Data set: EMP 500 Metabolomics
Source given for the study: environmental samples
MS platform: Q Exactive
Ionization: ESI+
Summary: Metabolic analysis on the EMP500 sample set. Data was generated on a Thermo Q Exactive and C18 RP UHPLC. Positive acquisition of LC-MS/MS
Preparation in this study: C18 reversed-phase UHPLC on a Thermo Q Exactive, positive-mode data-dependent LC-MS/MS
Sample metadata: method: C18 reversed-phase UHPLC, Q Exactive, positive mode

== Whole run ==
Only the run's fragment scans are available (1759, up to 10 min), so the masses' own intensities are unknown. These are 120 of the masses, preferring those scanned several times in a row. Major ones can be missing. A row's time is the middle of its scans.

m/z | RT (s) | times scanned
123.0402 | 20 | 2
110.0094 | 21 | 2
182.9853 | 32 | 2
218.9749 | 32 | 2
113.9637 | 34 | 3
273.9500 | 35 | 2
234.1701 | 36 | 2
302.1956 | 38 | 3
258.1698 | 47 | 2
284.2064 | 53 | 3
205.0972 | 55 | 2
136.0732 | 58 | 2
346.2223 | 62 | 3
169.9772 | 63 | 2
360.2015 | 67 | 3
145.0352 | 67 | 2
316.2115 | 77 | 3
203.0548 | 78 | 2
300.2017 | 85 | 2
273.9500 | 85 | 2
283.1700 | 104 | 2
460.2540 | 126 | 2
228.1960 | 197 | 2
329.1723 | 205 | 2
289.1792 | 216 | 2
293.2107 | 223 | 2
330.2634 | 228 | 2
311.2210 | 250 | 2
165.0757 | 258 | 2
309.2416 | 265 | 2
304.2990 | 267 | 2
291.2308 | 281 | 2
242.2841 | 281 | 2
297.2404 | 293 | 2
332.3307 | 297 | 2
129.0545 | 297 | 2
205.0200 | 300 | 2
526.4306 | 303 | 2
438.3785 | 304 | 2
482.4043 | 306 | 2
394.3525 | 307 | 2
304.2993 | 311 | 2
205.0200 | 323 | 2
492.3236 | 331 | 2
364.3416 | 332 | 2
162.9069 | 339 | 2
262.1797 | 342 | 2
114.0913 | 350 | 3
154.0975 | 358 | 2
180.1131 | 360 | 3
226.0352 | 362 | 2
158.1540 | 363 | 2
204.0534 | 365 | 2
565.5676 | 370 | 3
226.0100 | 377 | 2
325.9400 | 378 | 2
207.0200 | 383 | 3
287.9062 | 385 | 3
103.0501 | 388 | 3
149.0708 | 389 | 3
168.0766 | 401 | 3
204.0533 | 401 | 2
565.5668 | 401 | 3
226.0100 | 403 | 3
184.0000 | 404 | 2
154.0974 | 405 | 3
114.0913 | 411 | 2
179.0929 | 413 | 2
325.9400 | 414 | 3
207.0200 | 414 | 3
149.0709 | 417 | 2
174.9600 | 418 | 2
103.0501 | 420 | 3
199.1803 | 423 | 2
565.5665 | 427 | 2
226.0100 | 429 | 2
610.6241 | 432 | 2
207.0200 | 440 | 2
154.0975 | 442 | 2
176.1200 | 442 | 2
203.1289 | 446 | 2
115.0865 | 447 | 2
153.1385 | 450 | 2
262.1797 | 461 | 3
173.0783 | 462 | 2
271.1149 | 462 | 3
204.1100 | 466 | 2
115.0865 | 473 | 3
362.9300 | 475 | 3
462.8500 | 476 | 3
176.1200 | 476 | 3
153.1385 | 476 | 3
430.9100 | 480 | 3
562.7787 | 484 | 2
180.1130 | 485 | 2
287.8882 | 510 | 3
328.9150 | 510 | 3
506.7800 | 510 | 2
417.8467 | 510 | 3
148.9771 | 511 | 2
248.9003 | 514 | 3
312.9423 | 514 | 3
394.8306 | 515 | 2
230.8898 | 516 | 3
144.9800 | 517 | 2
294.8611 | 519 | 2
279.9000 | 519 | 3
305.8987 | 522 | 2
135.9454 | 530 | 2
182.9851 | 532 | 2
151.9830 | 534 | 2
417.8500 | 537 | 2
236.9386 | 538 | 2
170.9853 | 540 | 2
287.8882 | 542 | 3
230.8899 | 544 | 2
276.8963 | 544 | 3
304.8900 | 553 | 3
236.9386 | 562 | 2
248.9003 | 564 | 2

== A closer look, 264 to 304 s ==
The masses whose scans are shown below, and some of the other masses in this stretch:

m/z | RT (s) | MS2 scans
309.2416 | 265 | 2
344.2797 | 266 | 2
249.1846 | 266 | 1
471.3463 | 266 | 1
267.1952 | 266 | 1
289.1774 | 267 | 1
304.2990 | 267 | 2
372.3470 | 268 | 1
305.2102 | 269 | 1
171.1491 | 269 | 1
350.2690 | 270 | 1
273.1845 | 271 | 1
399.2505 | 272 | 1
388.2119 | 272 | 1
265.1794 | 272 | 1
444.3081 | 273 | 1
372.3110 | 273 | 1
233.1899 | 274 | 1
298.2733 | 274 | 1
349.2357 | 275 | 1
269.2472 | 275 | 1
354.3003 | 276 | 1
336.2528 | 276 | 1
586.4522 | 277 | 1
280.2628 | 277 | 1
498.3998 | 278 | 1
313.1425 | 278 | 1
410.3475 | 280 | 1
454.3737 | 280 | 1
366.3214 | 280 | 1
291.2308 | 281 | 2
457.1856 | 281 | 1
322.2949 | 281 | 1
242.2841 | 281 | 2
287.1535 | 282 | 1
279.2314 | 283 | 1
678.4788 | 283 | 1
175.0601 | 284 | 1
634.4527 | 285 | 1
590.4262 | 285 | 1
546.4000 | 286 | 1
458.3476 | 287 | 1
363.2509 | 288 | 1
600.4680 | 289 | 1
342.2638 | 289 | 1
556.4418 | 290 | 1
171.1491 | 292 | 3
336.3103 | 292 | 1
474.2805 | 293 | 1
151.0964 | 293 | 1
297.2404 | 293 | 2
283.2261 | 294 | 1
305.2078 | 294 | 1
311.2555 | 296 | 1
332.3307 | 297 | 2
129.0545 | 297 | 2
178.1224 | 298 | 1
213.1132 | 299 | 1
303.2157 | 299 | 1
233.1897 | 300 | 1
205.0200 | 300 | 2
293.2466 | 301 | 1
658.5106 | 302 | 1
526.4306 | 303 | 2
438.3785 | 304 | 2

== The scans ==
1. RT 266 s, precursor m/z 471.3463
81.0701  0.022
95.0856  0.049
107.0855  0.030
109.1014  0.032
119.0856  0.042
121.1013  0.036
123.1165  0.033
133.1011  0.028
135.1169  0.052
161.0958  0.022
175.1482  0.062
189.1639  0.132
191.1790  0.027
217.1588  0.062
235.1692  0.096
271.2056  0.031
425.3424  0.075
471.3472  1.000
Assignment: Formula C30H46O4, ion [M+H]+. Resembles enoxolone (CC1(C(=O)O)CCC2(C)CCC3(C)C(=CC(=O)C4C5(C)CCC(O)C(C)(C)C5CCC43C)C2C1) but not peak for peak; possibly an isomer. The spectrum does not separate it from CC1(C(=O)O)CCC2(C)CCC3(C)C(=C2C1)CC(=O)C1C2(C)CCC(O)C(C)(C)C2CCC13C.
Peak formulas, by exact mass:
- 81.0701 C6H9+
- 95.0856 C7H11+
- 107.0855 C8H11+
- 109.1014 C8H13+
- 119.0856 C9H11+
- 121.1013 C9H13+
- 123.1165 C9H15+
- 133.1011 C10H13+
- 135.1169 C10H15+
- 175.1482 C13H19+
- 189.1639 C14H21+
- 191.1790 C14H23+
- 217.1588 C15H21O+
- 235.1692 C15H23O2+
- 271.2056 C19H27O+
- 425.3424 C29H45O2+ (CH2O2 lost)
- 471.3472 precursor

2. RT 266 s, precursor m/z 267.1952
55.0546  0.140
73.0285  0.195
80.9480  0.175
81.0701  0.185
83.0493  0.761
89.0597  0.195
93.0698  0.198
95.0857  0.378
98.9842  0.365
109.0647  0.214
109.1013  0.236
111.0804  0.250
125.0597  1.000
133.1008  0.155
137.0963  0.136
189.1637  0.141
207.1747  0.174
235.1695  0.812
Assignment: Ion C16H27O3+, likely [M+H]+ of C16H26O3; structure open. Confidence 0.96.
Peak formulas, by exact mass:
- 55.0546 C4H7+
- 73.0285 C3H5O2+
- 81.0701 C6H9+
- 83.0493 C5H7O+
- 93.0698 C7H9+
- 95.0857 C7H11+
- 109.0647 C7H9O+
- 109.1013 C8H13+
- 111.0804 C7H11O+
- 125.0597 C7H9O2+
- 133.1008 C10H13+
- 137.0963 C9H13O+
- 189.1637 C14H21+ (C2H6O3 lost)
- 207.1747 C14H23O+ (C2H4O2 lost)
- 235.1695 C15H23O2+ (CH4O lost)

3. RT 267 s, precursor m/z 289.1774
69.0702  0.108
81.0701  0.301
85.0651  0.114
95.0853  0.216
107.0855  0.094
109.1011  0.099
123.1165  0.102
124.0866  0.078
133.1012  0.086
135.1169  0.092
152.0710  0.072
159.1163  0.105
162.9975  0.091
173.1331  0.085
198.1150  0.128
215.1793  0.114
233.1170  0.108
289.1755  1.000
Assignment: Elutes with scan 2, and the two masses fit one molecule, C16H26O3, as [M+H]+ there and [M+Na]+ here. That would make the ion C16H26NaO3+.
Peak formulas, by exact mass:
- 69.0702 C5H9+
- 81.0701 C6H9+
- 85.0651 C5H9O+
- 95.0853 C7H11+
- 107.0855 C8H11+
- 109.1011 C8H13+
- 123.1165 C9H15+
- 133.1012 C10H13+
- 135.1169 C10H15+
- 159.1163 C12H15+
- 173.1331 C13H17+
- 215.1793 C16H23+
- 289.1755 precursor

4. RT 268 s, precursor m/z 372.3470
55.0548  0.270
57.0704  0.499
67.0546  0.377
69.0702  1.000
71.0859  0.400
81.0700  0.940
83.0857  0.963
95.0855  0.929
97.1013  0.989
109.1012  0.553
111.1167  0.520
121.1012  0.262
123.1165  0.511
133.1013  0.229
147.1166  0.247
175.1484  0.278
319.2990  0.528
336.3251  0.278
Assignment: The ion is C22H46NO3+. Confidence 0.99.
Peak formulas, by exact mass:
- 55.0548 C4H7+
- 57.0704 C4H9+
- 67.0546 C5H7+
- 69.0702 C5H9+
- 71.0859 C5H11+
- 81.0700 C6H9+
- 83.0857 C6H11+
- 95.0855 C7H11+
- 97.1013 C7H13+
- 109.1012 C8H13+
- 111.1167 C8H15+
- 121.1012 C9H13+
- 123.1165 C9H15+
- 133.1013 C10H13+
- 147.1166 C11H15+
- 175.1484 C13H19+
- 319.2990 C22H39O+ (2 H2O + NH3 lost)
- 336.3251 C22H42NO+ (2 H2O lost)

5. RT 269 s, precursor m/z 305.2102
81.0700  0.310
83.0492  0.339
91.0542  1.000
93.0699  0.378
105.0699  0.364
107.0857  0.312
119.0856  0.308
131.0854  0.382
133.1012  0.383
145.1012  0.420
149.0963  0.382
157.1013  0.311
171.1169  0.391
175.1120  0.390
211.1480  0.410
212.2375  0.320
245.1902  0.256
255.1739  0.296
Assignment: The ion is C19H29O3+. Confidence 0.99.
Peak formulas, by exact mass:
- 81.0700 C6H9+
- 83.0492 C5H7O+
- 91.0542 C7H7+
- 93.0699 C7H9+
- 105.0699 C8H9+
- 107.0857 C8H11+
- 119.0856 C9H11+
- 131.0854 C10H11+
- 133.1012 C10H13+
- 145.1012 C11H13+
- 149.0963 C10H13O+
- 157.1013 C12H13+
- 171.1169 C13H15+
- 175.1120 C12H15O+
- 211.1480 C16H19+
- 245.1902 C17H25O+ (C2H4O2 lost)
- 255.1739 C18H23O+

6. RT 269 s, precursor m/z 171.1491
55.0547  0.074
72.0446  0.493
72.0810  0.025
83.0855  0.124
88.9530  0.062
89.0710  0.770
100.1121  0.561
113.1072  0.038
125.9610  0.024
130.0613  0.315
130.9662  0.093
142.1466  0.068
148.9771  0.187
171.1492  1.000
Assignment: Ion C9H19N2O+, likely [M+H]+ of C9H18N2O; structure open. Confidence 0.92.
Peak formulas, by exact mass:
- 55.0547 C4H7+
- 72.0446 C3H6NO+ (C6H13N lost)
- 83.0855 C6H11+ (C3H8N2O lost)
- 89.0710 C3H9N2O+ (C6H10 lost)
- 100.1121 C6H14N+ (C3H5NO lost)
- 113.1072 C6H13N2+ (C3H6O lost)
- 171.1492 precursor

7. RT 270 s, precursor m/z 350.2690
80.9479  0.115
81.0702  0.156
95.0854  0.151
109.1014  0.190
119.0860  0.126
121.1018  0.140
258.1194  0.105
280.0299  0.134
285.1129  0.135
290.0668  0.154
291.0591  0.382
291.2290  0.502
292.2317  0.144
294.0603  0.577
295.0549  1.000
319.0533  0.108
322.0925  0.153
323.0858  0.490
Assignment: Best ion formula, uncertain: C21H36NO3+.

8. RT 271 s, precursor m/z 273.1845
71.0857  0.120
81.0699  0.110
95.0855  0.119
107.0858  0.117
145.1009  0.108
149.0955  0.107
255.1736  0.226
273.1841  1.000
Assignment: The ion is C18H25O2+. Confidence 0.99.
Peak formulas, by exact mass:
- 71.0857 C5H11+
- 81.0699 C6H9+
- 95.0855 C7H11+
- 107.0858 C8H11+
- 145.1009 C11H13+
- 149.0955 C10H13O+
- 255.1736 C18H23O+ (H2O lost)
- 273.1841 precursor

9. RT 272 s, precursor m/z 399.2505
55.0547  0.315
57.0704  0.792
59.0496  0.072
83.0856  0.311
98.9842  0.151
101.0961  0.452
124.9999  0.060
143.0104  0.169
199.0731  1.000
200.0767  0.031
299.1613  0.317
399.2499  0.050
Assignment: The ion is C18H40O7P+. Confidence 1.00.
Peak formulas, by exact mass:
- 55.0547 C4H7+
- 57.0704 C4H9+
- 59.0496 C3H7O+
- 83.0856 C6H11+
- 98.9842 H4O4P+
- 101.0961 C6H13O+
- 124.9999 C2H6O4P+
- 143.0104 C2H8O5P+
- 199.0731 C6H16O5P+
- 299.1613 C12H28O6P+
- 399.2499 precursor

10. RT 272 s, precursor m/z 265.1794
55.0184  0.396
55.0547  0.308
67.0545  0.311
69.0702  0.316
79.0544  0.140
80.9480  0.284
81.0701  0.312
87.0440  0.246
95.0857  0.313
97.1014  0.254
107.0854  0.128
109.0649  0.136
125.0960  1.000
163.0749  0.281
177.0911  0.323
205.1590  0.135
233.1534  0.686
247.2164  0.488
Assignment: The ion is C16H25O3+. Confidence 0.99.
Peak formulas, by exact mass:
- 55.0184 C3H3O+
- 55.0547 C4H7+
- 67.0545 C5H7+
- 69.0702 C5H9+
- 79.0544 C6H7+
- 81.0701 C6H9+
- 87.0440 C4H7O2+
- 95.0857 C7H11+
- 97.1014 C7H13+
- 107.0854 C8H11+
- 109.0649 C7H9O+
- 125.0960 C8H13O+
- 163.0749 C10H11O2+
- 177.0911 C11H13O2+ (C5H12O lost)
- 205.1590 C14H21O+ (C2H4O2 lost)
- 233.1534 C15H21O2+ (CH4O lost)

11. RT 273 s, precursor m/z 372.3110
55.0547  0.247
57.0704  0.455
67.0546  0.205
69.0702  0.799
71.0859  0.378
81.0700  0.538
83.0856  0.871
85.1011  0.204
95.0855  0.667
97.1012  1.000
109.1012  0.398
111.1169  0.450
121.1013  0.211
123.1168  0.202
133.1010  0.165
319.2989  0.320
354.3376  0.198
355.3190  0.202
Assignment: Ion C21H42NO4+, likely [M+NH4]+ of C21H38O4; structure open. Confidence 0.90. Class: Fatty Acyls.
Peak formulas, by exact mass:
- 55.0547 C4H7+
- 57.0704 C4H9+
- 67.0546 C5H7+
- 69.0702 C5H9+
- 71.0859 C5H11+
- 81.0700 C6H9+
- 83.0856 C6H11+
- 85.1011 C6H13+
- 95.0855 C7H11+
- 97.1012 C7H13+
- 109.1012 C8H13+
- 111.1169 C8H15+
- 121.1013 C9H13+
- 123.1168 C9H15+
- 133.1010 C10H13+

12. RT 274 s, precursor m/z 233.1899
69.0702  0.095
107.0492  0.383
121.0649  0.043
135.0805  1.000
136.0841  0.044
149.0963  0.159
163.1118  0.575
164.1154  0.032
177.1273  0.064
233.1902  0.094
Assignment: The ion is C16H25O+. Confidence 0.99.
Peak formulas, by exact mass:
- 69.0702 C5H9+
- 107.0492 C7H7O+
- 121.0649 C8H9O+
- 135.0805 C9H11O+ (C7H14 lost)
- 149.0963 C10H13O+ (C6H12 lost)
- 163.1118 C11H15O+ (C5H10 lost)
- 177.1273 C12H17O+ (C4H8 lost)
- 233.1902 precursor

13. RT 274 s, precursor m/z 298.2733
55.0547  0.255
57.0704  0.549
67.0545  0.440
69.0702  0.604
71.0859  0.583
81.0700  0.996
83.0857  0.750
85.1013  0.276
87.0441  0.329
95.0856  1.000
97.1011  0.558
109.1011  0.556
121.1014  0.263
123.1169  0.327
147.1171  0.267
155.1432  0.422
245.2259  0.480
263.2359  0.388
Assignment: The ion is C18H36NO2+. Confidence 1.00.
Peak formulas, by exact mass:
- 55.0547 C4H7+
- 57.0704 C4H9+
- 67.0545 C5H7+
- 69.0702 C5H9+
- 71.0859 C5H11+
- 81.0700 C6H9+
- 83.0857 C6H11+
- 85.1013 C6H13+
- 87.0441 C4H7O2+
- 95.0856 C7H11+
- 97.1011 C7H13+
- 109.1011 C8H13+
- 121.1014 C9H13+
- 123.1169 C9H15+
- 147.1171 C11H15+
- 155.1432 C10H19O+
- 245.2259 C18H29+ (2 H2O + NH3 lost)
- 263.2359 C18H31O+ (H2O + NH3 lost)

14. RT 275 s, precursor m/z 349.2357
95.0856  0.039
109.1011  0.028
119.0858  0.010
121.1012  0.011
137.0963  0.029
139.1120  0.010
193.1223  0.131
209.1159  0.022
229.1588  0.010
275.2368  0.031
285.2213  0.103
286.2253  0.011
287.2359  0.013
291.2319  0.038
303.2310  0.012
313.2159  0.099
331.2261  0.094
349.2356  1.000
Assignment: Ion C21H33O4+, likely [M+H]+ of C21H32O4; structure open. Confidence 0.72.
Peak formulas, by exact mass:
- 95.0856 C7H11+
- 109.1011 C8H13+
- 119.0858 C9H11+
- 121.1012 C9H13+
- 137.0963 C9H13O+
- 139.1120 C9H15O+
- 193.1223 C12H17O2+
- 229.1588 C16H21O+
- 275.2368 C19H31O+ (C2H2O3 lost)
- 285.2213 C20H29O+ (CH2O2 + H2O lost)
- 287.2359 C20H31O+ (CH2O3 lost)
- 291.2319 C19H31O2+ (C2H2O2 lost)
- 303.2310 C20H31O2+ (CH2O2 lost)
- 313.2159 C21H29O2+ (2 H2O lost)
- 331.2261 C21H31O3+ (H2O lost)
- 349.2356 precursor

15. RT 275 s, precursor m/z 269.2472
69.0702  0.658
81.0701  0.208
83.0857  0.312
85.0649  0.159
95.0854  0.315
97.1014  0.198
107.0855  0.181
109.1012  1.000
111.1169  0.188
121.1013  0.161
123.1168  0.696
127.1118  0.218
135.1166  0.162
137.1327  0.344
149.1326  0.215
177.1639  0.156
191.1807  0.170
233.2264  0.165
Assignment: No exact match. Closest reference: FA 16:1 ([M+H]+ 255.2319), shifted by +14.0157 (+CH2). So [M+H]+ of C17H32O2. Suggests one more CH2 (methylated form or homolog). The scaffold is a hypothesis.
Peak formulas, by exact mass:
- 69.0702 C5H9+
- 81.0701 C6H9+
- 83.0857 C6H11+
- 85.0649 C5H9O+
- 95.0854 C7H11+
- 97.1014 C7H13+
- 107.0855 C8H11+
- 109.1012 C8H13+
- 111.1169 C8H15+
- 121.1013 C9H13+
- 123.1168 C9H15+
- 127.1118 C8H15O+
- 135.1166 C10H15+
- 137.1327 C10H17+
- 191.1807 C14H23+

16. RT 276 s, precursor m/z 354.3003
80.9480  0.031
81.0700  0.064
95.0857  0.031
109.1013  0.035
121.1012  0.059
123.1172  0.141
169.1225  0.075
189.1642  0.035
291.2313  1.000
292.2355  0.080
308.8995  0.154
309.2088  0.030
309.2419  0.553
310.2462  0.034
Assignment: Best ion formula, uncertain: C21H40NO3+. Confidence 0.83.
Peak formulas, by exact mass:
- 81.0700 C6H9+
- 121.1012 C9H13+
- 123.1172 C9H15+
- 169.1225 C10H17O2+
- 291.2313 C19H31O2+
- 309.2419 C19H33O3+ (C2H7N lost)

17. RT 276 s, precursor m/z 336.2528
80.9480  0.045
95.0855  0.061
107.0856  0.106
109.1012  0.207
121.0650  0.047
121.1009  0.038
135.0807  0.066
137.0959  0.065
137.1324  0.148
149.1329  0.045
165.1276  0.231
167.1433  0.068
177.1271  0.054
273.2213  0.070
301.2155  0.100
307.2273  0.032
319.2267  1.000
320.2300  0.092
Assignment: Ion C20H34NO3+, likely [M+NH4]+ of C20H30O3; structure open. Confidence 1.00.
Peak formulas, by exact mass:
- 95.0855 C7H11+
- 107.0856 C8H11+
- 109.1012 C8H13+
- 121.0650 C8H9O+
- 135.0807 C9H11O+
- 137.0959 C9H13O+
- 137.1324 C10H17+
- 149.1329 C11H17+
- 165.1276 C11H17O+
- 167.1433 C11H19O+
- 177.1271 C12H17O+
- 273.2213 C19H29O+ (CH5NO2 lost)
- 301.2155 C20H29O2+ (H2O + NH3 lost)
- 319.2267 C20H31O3+ (NH3 lost)
Candidates for C20H30O3 [M+NH4]+, with the chance of each:
- Isosteviol, CC12CCC3C(CCC4C(C)(C(=O)O)CCCC34C)(CC1=O)C2, p=0.40
- CCC1(C)CC(=O)C2(C)C(C)CCC3(CCC(=O)C32)C(C)C1=O, p=0.06
- other, p=0.54

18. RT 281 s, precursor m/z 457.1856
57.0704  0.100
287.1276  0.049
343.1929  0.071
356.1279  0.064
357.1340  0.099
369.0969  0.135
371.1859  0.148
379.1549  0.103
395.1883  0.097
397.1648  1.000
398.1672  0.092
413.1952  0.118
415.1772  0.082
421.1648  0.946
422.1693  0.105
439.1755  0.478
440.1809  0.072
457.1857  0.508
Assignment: Level 2: Lobaric Acid | C25H28O8 | [M+H]+ | CCCCCc1c2c(cc(O)c1C(=O)O)OC(=O)c1c(cc(OC)cc1C(=O)CCCC)O2 No standard was run, so an isomer is possible.
Peak formulas, by exact mass:
- 57.0704 C4H9+
- 287.1276 C17H19O4+
- 357.1340 C20H21O6+
- 369.0969 C20H17O7+ (C5H12O lost)
- 371.1859 C22H27O5+ (C3H2O3 lost)
- 379.1549 C23H23O5+ (C2H6O3 lost)
- 397.1648 C23H25O6+ (C2H4O2 lost)
- 413.1952 C24H29O6+ (CO2 lost)
- 415.1772 C23H27O7+ (C2H2O lost)
- 421.1648 C25H25O6+ (2 H2O lost)
- 439.1755 C25H27O7+ (H2O lost)
- 457.1857 precursor

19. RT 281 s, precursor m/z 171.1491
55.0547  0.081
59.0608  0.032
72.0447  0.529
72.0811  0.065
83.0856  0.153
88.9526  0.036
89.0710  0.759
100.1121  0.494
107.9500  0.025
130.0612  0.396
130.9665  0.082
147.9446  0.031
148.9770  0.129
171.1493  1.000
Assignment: Ion C9H19N2O+, likely [M+H]+ of C9H18N2O; structure open. Confidence 0.92.
Peak formulas, by exact mass:
- 55.0547 C4H7+
- 59.0608 C2H7N2+
- 72.0447 C3H6NO+ (C6H13N lost)
- 72.0811 C4H10N+ (C5H9NO lost)
- 83.0856 C6H11+ (C3H8N2O lost)
- 89.0710 C3H9N2O+ (C6H10 lost)
- 100.1121 C6H14N+ (C3H5NO lost)
- 171.1493 precursor

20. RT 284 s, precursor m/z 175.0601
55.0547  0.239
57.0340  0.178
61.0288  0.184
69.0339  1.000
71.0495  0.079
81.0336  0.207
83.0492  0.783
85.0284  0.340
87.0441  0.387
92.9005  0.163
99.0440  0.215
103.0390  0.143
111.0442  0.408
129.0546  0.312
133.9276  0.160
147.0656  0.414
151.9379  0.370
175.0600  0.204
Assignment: The ion is C7H11O5+. Confidence 1.00.
Peak formulas, by exact mass:
- 55.0547 C4H7+
- 57.0340 C3H5O+
- 61.0288 C2H5O2+
- 69.0339 C4H5O+
- 71.0495 C4H7O+
- 81.0336 C5H5O+ (C2H6O4 lost)
- 83.0492 C5H7O+ (C2H4O4 lost)
- 85.0284 C4H5O2+ (C3H6O3 lost)
- 87.0441 C4H7O2+ (C3H4O3 lost)
- 99.0440 C5H7O2+ (C2H4O3 lost)
- 103.0390 C4H7O3+ (C3H4O2 lost)
- 111.0442 C6H7O2+ (CH2O2 + H2O lost)
- 129.0546 C6H9O3+ (CH2O2 lost)
- 147.0656 C6H11O4+ (CO lost)
- 175.0600 precursor

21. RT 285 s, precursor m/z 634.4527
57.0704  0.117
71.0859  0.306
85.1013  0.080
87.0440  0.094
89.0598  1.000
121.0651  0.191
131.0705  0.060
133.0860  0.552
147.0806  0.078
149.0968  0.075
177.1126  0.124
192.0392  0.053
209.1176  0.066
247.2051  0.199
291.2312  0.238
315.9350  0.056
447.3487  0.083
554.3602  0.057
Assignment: [M+NH4]+ of C33H60O10. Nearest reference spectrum Nonoxynol-9, CCCCCCCCCc1ccc(OCCOCCOCCOCCOCCOCCOCCOCCOCCO)cc1; the fit is partial, so an isomer is as likely.
Peak formulas, by exact mass:
- 57.0704 C4H9+
- 71.0859 C5H11+
- 85.1013 C6H13+
- 87.0440 C4H7O2+
- 89.0598 C4H9O2+
- 121.0651 C8H9O+
- 131.0705 C6H11O3+
- 133.0860 C6H13O3+
- 147.0806 C10H11O+
- 149.0968 C10H13O+
- 177.1126 C8H17O4+
- 209.1176 C12H17O3+
- 247.2051 C17H27O+
- 291.2312 C19H31O2+

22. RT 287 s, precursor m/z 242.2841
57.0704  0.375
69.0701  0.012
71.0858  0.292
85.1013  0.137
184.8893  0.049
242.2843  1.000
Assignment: The ion is C16H36N+. Confidence 1.00.
Peak formulas, by exact mass:
- 57.0704 C4H9+
- 71.0858 C5H11+
- 85.1013 C6H13+
- 242.2843 precursor

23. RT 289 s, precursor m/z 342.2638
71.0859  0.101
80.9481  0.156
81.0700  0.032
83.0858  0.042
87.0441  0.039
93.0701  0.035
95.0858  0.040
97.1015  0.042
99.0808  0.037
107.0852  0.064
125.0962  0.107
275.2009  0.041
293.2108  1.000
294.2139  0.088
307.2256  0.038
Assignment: Tentatively the lipid FA 18:3;O2 methyl ester (C19H32O4, [M+NH4]+). Confidence 0.50.
Peak formulas, by exact mass:
- 71.0859 C5H11+
- 83.0858 C6H11+
- 95.0858 C7H11+
- 97.1015 C7H13+
- 107.0852 C8H11+
- 125.0962 C8H13O+
- 275.2009 C18H27O2+
- 293.2108 C18H29O3+

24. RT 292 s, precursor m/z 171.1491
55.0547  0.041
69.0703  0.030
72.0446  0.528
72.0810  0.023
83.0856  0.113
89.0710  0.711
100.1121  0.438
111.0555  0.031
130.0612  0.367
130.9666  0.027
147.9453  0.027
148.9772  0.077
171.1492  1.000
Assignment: Ion C9H19N2O+, likely [M+H]+ of C9H18N2O; structure open. Confidence 0.93.
Peak formulas, by exact mass:
- 55.0547 C4H7+
- 69.0703 C5H9+
- 72.0446 C3H6NO+ (C6H13N lost)
- 83.0856 C6H11+ (C3H8N2O lost)
- 89.0710 C3H9N2O+ (C6H10 lost)
- 100.1121 C6H14N+ (C3H5NO lost)
- 171.1492 precursor

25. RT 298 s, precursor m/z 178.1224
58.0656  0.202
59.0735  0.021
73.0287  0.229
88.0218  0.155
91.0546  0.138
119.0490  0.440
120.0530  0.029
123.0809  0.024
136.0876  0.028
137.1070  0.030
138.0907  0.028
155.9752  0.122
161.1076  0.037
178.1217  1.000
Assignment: The ion is C11H16NO+. Confidence 1.00.
Peak formulas, by exact mass:
- 58.0656 C3H8N+
- 91.0546 C7H7+ (C4H9NO lost)
- 119.0490 C8H7O+ (C3H9N lost)
- 123.0809 C8H11O+ (C3H5N lost)
- 138.0907 C8H12NO+ (C3H4 lost)
- 178.1217 precursor
Candidates for C11H16NO [M]+, with the chance of each:
- trimethyl(phenacyl)azanium, C[N+](C)(C)CC(=O)c1ccccc1, p=0.40
- (2-formylphenyl)methyl-trimethylazanium, C[N+](C)(C)Cc1ccccc1C=O, p=0.14
- (3-formylphenyl)methyl-trimethylazanium, C[N+](C)(C)Cc1cccc(C=O)c1, p=0.10
- (4-formylphenyl)methyl-trimethylazanium, C[N+](C)(C)Cc1ccc(C=O)cc1, p=0.03
- other, p=0.33

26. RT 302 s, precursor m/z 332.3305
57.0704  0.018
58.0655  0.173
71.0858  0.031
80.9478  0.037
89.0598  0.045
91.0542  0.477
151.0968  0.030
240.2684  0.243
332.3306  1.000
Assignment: [M]+ of C23H42N: Benzyl-dimethyl-tetradecylammonium, CCCCCCCCCCCCCC[N+](C)(C)Cc1ccccc1, or an isomer much like it. Confidence 0.96. Class: Benzene and substituted derivatives.
Peak formulas, by exact mass:
- 58.0655 C3H8N+
- 71.0858 C5H11+
- 91.0542 C7H7+
- 240.2684 C16H34N+ (C7H8 lost)
- 332.3306 precursor

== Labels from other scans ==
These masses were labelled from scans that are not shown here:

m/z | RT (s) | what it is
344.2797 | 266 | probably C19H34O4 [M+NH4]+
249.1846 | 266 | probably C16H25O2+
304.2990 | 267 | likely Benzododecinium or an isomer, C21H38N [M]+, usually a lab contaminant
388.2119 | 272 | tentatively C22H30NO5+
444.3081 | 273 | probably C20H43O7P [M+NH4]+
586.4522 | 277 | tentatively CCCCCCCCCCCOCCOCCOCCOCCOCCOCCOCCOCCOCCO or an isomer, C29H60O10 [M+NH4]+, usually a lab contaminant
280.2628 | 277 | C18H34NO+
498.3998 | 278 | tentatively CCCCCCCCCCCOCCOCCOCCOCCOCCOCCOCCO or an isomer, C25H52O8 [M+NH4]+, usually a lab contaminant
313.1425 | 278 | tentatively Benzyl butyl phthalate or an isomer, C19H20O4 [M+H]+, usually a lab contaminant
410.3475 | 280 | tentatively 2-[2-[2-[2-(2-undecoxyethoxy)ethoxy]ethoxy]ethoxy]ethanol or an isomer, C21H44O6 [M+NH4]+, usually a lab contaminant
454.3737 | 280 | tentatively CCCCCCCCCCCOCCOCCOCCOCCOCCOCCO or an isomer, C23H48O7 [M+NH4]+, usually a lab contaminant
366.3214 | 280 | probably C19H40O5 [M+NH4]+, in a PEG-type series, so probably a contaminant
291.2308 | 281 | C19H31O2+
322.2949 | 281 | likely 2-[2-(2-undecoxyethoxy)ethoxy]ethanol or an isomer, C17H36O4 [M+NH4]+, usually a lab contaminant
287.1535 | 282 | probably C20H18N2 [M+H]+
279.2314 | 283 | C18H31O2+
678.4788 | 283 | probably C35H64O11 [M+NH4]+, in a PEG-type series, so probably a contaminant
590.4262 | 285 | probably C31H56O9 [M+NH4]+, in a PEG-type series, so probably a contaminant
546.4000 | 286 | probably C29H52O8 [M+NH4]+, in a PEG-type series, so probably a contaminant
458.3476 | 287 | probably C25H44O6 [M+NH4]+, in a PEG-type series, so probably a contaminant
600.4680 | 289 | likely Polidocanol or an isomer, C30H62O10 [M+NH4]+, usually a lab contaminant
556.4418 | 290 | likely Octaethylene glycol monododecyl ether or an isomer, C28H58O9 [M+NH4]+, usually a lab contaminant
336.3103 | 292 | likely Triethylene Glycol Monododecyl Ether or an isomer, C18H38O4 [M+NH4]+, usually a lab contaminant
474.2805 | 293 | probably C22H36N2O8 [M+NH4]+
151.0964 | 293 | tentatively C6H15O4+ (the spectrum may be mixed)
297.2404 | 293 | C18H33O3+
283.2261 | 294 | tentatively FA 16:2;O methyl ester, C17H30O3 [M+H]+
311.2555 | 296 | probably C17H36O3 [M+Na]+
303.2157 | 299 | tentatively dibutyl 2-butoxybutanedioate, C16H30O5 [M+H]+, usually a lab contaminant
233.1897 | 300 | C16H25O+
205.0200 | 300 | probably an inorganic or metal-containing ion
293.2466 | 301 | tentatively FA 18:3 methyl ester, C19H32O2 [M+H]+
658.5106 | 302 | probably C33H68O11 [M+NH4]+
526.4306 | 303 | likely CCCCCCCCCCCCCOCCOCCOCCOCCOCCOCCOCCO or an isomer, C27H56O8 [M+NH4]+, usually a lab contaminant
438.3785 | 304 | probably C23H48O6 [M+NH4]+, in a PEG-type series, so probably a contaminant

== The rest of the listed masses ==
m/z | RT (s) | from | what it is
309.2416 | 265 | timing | probably [M+H-H2O]+ of the molecule that gives 344.2797 (C19H34O4)
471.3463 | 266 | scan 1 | tentatively enoxolone or an isomer, C30H46O4 [M+H]+
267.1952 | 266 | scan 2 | probably C16H26O3 [M+H]+
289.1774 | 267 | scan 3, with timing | probably [M+Na]+ of the molecule that gives 267.1952 (C16H26O3)
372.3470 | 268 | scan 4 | C22H46NO3+
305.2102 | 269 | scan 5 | C19H29O3+
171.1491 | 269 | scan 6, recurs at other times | probably C9H18N2O [M+H]+ (perhaps background, or a peak's tail)
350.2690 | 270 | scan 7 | tentatively C21H36NO3+
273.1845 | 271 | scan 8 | C18H25O2+
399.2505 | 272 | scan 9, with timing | C18H40O7P+, though it may just be [M+2Na-H]+ of the molecule that gives 372.3110 (C21H38O4)
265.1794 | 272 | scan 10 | C16H25O3+
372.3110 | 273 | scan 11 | probably C21H38O4 [M+NH4]+
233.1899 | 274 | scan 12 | C16H25O+
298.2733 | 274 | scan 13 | C18H36NO2+
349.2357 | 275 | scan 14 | probably C21H32O4 [M+H]+
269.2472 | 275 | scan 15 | probably C17H32O2 [M+H]+
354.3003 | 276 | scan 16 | tentatively C21H40NO3+
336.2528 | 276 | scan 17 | probably C20H30O3 [M+NH4]+
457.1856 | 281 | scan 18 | putatively Lobaric Acid, C25H28O8 [M+H]+
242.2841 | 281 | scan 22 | C16H36N+
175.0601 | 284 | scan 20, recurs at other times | C7H11O5+ (perhaps background, or a peak's tail)
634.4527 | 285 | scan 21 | tentatively Nonoxynol-9 or an isomer, C33H60O10 [M+NH4]+, usually a lab contaminant
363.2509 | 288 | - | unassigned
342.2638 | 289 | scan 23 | tentatively FA 18:3;O2 methyl ester, C19H32O4 [M+NH4]+
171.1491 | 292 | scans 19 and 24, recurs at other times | probably C9H18N2O [M+H]+ (perhaps background, or a peak's tail)
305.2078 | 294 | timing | probably [M+Na]+ of the molecule that gives 283.2261 (tentatively FA 16:2;O methyl ester)
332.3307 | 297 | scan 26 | Benzyl-dimethyl-tetradecylammonium or an isomer, C23H42N [M]+, usually a lab contaminant
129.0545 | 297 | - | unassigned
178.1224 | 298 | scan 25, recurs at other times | C11H16NO+ (perhaps background, or a peak's tail)
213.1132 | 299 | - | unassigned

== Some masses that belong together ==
- At 266 s, 2 masses probably come from one molecule, C19H34O4: 344.2797 [M+NH4]+ and 309.2416 [M+H-H2O]+.
- At 266 s, 2 masses probably come from one molecule, C16H26O3: 267.1952 [M+H]+ and 289.1774 [M+Na]+.
- At 294 s, 2 masses probably come from one molecule, tentatively FA 16:2;O methyl ester (C17H30O3): 283.2261 [M+H]+ and 305.2078 [M+Na]+.